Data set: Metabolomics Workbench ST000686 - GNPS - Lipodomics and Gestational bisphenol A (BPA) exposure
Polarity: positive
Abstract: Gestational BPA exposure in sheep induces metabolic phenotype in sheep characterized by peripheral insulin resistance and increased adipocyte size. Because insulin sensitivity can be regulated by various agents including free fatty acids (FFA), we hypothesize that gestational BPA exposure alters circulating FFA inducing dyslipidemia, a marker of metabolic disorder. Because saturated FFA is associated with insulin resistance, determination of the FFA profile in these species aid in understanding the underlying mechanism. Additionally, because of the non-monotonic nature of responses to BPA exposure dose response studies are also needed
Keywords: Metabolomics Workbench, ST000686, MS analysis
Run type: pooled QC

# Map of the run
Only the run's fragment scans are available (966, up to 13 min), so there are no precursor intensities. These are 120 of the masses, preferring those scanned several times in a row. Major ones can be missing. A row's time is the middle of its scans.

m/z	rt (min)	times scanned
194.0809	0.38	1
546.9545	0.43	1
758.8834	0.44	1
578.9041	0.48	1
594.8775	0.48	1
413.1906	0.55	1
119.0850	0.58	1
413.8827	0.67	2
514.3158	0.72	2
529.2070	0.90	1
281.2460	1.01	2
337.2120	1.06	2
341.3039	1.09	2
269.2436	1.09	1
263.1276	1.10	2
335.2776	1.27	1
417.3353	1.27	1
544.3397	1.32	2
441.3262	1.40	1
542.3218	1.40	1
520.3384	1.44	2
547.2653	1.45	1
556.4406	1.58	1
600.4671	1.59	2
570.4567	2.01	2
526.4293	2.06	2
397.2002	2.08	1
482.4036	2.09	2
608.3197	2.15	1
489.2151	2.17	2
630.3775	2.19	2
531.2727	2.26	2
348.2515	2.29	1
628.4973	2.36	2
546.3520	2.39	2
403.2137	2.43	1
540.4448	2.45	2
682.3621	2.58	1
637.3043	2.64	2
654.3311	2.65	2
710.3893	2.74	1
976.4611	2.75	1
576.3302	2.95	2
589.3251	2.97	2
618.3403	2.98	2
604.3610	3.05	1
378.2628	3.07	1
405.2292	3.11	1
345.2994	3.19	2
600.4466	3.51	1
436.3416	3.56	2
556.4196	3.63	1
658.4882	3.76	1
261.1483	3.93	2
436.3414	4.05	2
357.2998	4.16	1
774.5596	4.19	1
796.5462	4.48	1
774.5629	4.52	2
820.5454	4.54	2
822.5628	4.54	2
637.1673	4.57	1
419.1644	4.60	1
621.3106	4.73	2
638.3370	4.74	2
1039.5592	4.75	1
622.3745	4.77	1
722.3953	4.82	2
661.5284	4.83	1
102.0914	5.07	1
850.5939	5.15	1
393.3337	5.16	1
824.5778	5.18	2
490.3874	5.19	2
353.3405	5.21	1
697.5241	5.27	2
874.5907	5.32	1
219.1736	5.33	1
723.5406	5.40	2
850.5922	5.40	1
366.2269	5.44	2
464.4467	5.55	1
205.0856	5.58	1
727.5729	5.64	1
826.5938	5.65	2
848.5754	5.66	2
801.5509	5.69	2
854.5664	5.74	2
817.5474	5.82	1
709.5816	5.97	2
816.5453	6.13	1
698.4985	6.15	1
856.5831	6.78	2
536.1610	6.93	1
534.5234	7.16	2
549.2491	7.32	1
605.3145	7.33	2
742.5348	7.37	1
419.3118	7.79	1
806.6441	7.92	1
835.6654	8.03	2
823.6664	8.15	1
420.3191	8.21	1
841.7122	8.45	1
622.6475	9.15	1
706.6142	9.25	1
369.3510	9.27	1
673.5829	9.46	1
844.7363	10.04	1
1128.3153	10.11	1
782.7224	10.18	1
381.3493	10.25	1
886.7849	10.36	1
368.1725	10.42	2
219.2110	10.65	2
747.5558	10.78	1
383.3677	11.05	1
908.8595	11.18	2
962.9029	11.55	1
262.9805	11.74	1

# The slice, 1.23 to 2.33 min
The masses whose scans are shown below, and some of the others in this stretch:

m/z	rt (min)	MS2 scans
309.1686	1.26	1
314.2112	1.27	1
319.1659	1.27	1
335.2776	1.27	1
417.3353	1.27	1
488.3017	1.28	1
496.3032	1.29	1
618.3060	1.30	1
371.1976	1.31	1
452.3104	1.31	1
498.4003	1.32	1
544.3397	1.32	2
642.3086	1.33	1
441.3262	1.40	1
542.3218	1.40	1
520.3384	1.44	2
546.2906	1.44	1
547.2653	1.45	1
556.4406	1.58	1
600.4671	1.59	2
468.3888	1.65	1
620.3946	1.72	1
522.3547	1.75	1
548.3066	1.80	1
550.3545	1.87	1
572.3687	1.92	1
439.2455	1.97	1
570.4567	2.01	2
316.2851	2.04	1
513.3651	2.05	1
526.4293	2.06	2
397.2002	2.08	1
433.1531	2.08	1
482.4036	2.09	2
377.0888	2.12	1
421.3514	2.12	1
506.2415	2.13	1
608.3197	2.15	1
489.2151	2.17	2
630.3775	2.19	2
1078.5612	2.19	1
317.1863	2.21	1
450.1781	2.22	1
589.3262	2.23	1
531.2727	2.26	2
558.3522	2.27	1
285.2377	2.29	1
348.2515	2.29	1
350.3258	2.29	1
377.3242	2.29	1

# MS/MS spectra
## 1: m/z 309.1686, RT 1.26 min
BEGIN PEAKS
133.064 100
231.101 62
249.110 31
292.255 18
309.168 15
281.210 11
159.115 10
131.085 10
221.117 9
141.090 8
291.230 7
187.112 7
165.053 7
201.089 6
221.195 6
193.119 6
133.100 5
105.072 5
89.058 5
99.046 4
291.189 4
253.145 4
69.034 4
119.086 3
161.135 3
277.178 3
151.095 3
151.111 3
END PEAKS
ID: Ion C17H25O5+, likely [M+H]+ of C17H24O5; structure open.
Peaks: 131.085: C10H11+ (C7H14O5 lost); 133.064: C9H9O+ (C8H16O4 lost); 133.100: C10H13+ (C7H12O5 lost); 141.090: C8H13O2+ (C9H12O3 lost); 159.115: C12H15+ (C5H10O5 lost); 165.053: C9H9O3+ (C8H16O2 lost); 187.112: C13H15O+ (C4H10O4 lost); 221.117: C13H17O3+ (C4H8O2 lost); 231.101: C14H15O3+; 249.110: C14H17O4+ (C3H8O lost); 309.168: precursor

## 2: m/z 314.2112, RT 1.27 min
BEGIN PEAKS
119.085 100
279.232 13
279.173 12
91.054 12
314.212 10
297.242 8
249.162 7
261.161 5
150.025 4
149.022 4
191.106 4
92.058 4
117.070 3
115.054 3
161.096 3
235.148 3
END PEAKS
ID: Ion C20H28NO2+, likely [M+NH4]+ of C20H24O2; structure open.
Peaks: 91.054: C7H7+; 119.085: C9H11+ (C11H17NO2 lost); 191.106: C12H15O2+ (C8H13N lost); 249.162: C19H21+; 261.161: C20H21+ (2 H2O + NH3 lost); 279.173: C20H23O+ (H2O + NH3 lost); 314.212: precursor

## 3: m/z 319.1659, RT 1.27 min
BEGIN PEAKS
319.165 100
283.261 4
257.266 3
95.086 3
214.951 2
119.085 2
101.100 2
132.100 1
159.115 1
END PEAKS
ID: Appears at about the same time as scan 2, and the two masses fit one molecule, C20H24O2, as [M+NH4]+ there and [M+Na]+ here. That would make the ion C20H24NaO2+.

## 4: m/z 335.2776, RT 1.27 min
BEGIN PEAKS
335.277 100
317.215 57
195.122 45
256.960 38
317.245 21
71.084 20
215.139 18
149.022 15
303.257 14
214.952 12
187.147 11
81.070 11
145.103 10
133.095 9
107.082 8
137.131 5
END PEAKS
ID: Low-mass fragments fit 81.070 C6H9+, 71.084 C5H11+.

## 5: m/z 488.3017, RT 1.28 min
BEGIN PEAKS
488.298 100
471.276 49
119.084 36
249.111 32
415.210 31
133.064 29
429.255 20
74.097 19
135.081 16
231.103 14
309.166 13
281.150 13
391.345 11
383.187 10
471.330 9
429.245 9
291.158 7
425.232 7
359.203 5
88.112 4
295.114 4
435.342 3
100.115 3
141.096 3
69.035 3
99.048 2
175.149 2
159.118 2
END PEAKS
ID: Ion formula probably C28H42NO6+.
Peaks: 69.035: C4H5O+; 119.084: C9H11+; 133.064: C9H9O+; 135.081: C9H11O+; 159.118: C12H15+; 175.149: C13H19+; 249.111: C14H17O4+; 281.150: C19H21O2+; 291.158: C17H23O4+ (C11H19NO2 lost); 295.114: C15H19O6+ (C13H23N lost); 309.166: C17H25O5+ (C11H17NO lost); 359.203: C25H27O2+; 415.210: C24H31O6+ (C4H11N lost); 425.232: C26H33O5+; 471.276: C28H39O6+ (NH3 lost); 488.298: precursor

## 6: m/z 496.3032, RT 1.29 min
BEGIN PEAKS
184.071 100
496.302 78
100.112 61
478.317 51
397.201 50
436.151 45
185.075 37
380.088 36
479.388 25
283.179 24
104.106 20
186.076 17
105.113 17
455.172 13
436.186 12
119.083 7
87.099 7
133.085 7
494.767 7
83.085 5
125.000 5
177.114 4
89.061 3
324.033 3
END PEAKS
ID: Low-mass fragments fit 105.113 C3H13N4+, 104.106 C5H14NO+, 100.112 C6H14N+, 83.085 C6H11+. Commonly read as 104.106 (choline), though other structures fit.

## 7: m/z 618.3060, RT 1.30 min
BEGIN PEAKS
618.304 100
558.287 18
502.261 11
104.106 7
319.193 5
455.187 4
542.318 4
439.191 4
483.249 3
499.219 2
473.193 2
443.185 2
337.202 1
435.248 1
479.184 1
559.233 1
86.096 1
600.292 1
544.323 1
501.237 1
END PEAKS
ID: Mass differences fit C2H4O2 to 558.287. Low-mass fragments fit 104.106 C5H14NO+. Commonly read as 104.106 (choline), though other structures fit.

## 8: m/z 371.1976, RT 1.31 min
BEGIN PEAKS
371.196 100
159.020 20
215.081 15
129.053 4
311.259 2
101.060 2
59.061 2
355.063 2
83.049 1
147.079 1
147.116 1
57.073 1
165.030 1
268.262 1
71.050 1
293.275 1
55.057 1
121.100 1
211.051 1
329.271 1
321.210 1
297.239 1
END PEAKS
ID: Formula candidates: C21H27N2O4+ 0.12. Low-mass fragments fit 59.061 C2H7N2+.

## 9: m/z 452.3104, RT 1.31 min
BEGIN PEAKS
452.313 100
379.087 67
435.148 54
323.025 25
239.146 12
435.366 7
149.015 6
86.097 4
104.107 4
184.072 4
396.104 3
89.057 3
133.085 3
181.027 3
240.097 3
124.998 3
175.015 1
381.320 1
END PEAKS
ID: Ion formula probably C22H47NO6P+. Much of the strong signal is not assigned to this ion.

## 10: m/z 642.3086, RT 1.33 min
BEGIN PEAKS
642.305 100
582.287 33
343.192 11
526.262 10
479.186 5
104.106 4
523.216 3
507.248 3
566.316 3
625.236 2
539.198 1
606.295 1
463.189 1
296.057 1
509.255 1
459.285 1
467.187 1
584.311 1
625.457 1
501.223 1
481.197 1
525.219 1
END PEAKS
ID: Formula candidates: C31H48NO13+ 0.12. Mass differences fit C2H4O2 to 582.287. Low-mass fragments fit 104.106 C5H14NO+.

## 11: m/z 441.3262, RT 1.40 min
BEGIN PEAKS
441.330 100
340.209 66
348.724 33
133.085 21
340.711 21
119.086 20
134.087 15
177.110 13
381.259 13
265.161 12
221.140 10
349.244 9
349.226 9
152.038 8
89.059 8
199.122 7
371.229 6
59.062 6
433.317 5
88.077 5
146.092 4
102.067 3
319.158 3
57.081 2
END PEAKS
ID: Low-mass fragments fit 89.059 C4H9O2+, 88.077 C4H10NO+.

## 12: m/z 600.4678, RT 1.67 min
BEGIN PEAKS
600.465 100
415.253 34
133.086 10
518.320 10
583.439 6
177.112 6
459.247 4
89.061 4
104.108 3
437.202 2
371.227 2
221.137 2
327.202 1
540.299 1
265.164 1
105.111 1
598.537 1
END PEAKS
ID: Tentatively Polidocanol, CCCCCCCCCCCCOCCOCCOCCOCCOCCOCCOCCOCCOCCO or a related isomer (C30H62O10, [M+NH4]+). Likely class: Organooxygen compounds.
Peaks: 89.061: C4H9O2+; 133.086: C6H13O3+; 177.112: C8H17O4+; 221.137: C10H21O5+; 327.202: C14H31O8+; 371.227: C16H35O9+; 415.253: C18H39O10+ (C12H27N lost); 583.439: C30H63O10+ (NH3 lost); 600.465: precursor

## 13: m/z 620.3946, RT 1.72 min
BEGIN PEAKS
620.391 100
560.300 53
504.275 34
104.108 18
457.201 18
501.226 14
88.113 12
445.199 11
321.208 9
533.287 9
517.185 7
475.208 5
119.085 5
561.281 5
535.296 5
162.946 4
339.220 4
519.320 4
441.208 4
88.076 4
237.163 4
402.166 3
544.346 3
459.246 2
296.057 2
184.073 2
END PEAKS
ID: Ion formula probably C31H59NO9P+.

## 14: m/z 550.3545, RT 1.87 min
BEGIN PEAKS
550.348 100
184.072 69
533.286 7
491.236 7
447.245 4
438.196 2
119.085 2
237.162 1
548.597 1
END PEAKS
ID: The ion is C27H53NO8P+. Likely class: Glycerophospholipids.
Peaks: 184.072: C5H15NO4P+; 447.245: C22H40O7P+ (C5H13NO lost); 550.348: precursor

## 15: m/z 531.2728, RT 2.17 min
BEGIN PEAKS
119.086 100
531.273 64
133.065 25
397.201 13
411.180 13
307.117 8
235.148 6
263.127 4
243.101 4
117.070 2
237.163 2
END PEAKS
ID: Ion formula probably C33H39O6+. This ion alone may not settle the call.
Peaks: 119.086: C9H11+; 133.065: C9H9O+; 235.148: C18H19+; 263.127: C15H19O4+; 307.117: C16H19O6+; 397.201: C24H29O5+ (C9H10O lost); 411.180: C24H27O6+ (C9H12 lost); 531.273: precursor

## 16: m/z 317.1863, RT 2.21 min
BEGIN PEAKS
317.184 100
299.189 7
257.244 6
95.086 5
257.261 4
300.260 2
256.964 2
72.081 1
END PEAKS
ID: Low-mass fragments fit 95.086 C7H11+, 72.081 C4H10N+.

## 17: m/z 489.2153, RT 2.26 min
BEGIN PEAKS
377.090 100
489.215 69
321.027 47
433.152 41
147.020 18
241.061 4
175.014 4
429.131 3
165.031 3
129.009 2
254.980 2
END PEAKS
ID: Ion formula probably C23H39O7P2+. This ion alone may not settle the call.
Peaks: 147.020: C5H8O3P+; 321.027: C11H15O7P2+ (C12H24 lost); 377.090: C15H23O7P2+ (C8H16 lost); 433.152: C19H31O7P2+ (C4H8 lost); 489.215: precursor

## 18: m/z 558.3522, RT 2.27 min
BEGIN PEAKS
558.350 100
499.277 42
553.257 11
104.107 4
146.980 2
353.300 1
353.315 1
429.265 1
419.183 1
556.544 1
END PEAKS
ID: Probably LPC 19:1, C27H54NO7P, as [M+Na]+.
Peaks: 104.107: C5H14NO+; 146.980: C2H5NaO4P+; 499.277: C24H45NaO7P+ (C3H9N lost); 558.350: precursor

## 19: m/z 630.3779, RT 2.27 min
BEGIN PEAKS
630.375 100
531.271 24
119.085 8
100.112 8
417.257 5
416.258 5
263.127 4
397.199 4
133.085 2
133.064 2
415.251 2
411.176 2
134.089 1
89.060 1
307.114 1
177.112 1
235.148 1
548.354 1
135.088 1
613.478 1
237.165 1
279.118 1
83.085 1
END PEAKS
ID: Formula candidates: C32H57NO9P+ 0.17. Low-mass fragments fit 100.112 C6H14N+.

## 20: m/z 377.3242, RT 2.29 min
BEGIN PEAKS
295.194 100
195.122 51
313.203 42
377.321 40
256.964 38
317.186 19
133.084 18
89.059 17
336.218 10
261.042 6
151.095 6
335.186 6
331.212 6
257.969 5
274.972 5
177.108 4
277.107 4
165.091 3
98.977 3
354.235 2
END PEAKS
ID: Ion C21H45O5+, likely [M+H]+ of C21H44O5; structure open.

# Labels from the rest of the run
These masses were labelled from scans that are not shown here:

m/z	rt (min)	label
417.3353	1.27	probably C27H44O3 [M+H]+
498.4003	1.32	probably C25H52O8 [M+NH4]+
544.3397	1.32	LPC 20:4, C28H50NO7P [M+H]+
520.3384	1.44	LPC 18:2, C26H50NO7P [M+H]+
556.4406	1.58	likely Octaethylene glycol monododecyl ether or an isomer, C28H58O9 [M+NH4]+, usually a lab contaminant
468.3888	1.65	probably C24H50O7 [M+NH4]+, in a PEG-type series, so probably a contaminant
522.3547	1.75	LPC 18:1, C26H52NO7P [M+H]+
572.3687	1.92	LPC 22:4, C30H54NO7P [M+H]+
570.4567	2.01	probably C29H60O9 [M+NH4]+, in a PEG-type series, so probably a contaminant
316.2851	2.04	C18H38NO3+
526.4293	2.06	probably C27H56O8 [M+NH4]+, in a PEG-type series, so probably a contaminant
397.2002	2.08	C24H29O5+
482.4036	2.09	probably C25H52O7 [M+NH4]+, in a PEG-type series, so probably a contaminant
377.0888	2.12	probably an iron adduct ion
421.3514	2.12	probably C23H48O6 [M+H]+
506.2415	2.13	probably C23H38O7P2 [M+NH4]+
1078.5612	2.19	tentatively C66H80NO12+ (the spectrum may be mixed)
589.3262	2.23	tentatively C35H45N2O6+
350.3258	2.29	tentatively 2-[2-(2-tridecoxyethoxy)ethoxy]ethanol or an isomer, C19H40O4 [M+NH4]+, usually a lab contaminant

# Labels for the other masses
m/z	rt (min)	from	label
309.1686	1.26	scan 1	probably C17H24O5 [M+H]+
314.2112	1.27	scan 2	probably C20H24O2 [M+NH4]+
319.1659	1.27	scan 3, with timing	probably [M+Na]+ of the molecule that gives 314.2112 (C20H24O2)
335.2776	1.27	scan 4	unlabelled
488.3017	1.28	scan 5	tentatively C28H42NO6+
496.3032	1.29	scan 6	unlabelled
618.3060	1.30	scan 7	unlabelled
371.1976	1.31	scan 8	unlabelled
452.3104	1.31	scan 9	tentatively C22H47NO6P+ (the spectrum may be mixed)
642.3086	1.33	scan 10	unlabelled
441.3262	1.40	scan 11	unlabelled
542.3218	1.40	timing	probably [M+Na]+ of the molecule that gives 520.3384 (LPC 18:2)
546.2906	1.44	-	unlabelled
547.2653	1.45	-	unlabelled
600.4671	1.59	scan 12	tentatively Polidocanol or an isomer, C30H62O10 [M+NH4]+, usually a lab contaminant
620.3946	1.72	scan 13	tentatively C31H59NO9P+
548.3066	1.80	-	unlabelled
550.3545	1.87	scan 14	C27H53NO8P+
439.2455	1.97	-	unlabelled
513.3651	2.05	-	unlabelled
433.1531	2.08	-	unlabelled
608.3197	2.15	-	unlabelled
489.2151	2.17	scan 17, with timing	probably [M+H]+ of the molecule that gives 506.2415 (C23H38O7P2)
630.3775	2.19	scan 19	unlabelled
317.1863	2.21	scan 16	unlabelled
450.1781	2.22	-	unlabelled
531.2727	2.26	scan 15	tentatively C33H39O6+
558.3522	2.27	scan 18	likely LPC 19:1, C27H54NO7P [M+Na]+
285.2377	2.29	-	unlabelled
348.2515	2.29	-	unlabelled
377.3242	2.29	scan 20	probably C21H44O5 [M+H]+

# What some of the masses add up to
- At 1.27 min, 2 masses probably come from one molecule, C20H24O2: 314.2112 [M+NH4]+ and 319.1659 [M+Na]+.
- At 1.44 min, 2 masses probably come from one molecule, LPC 18:2 (C26H50NO7P): 520.3384 [M+H]+ and 542.3218 [M+Na]+.
- At 2.13 min, 2 masses probably come from one molecule, C23H38O7P2: 506.2415 [M+NH4]+ and 489.2151 [M+H]+.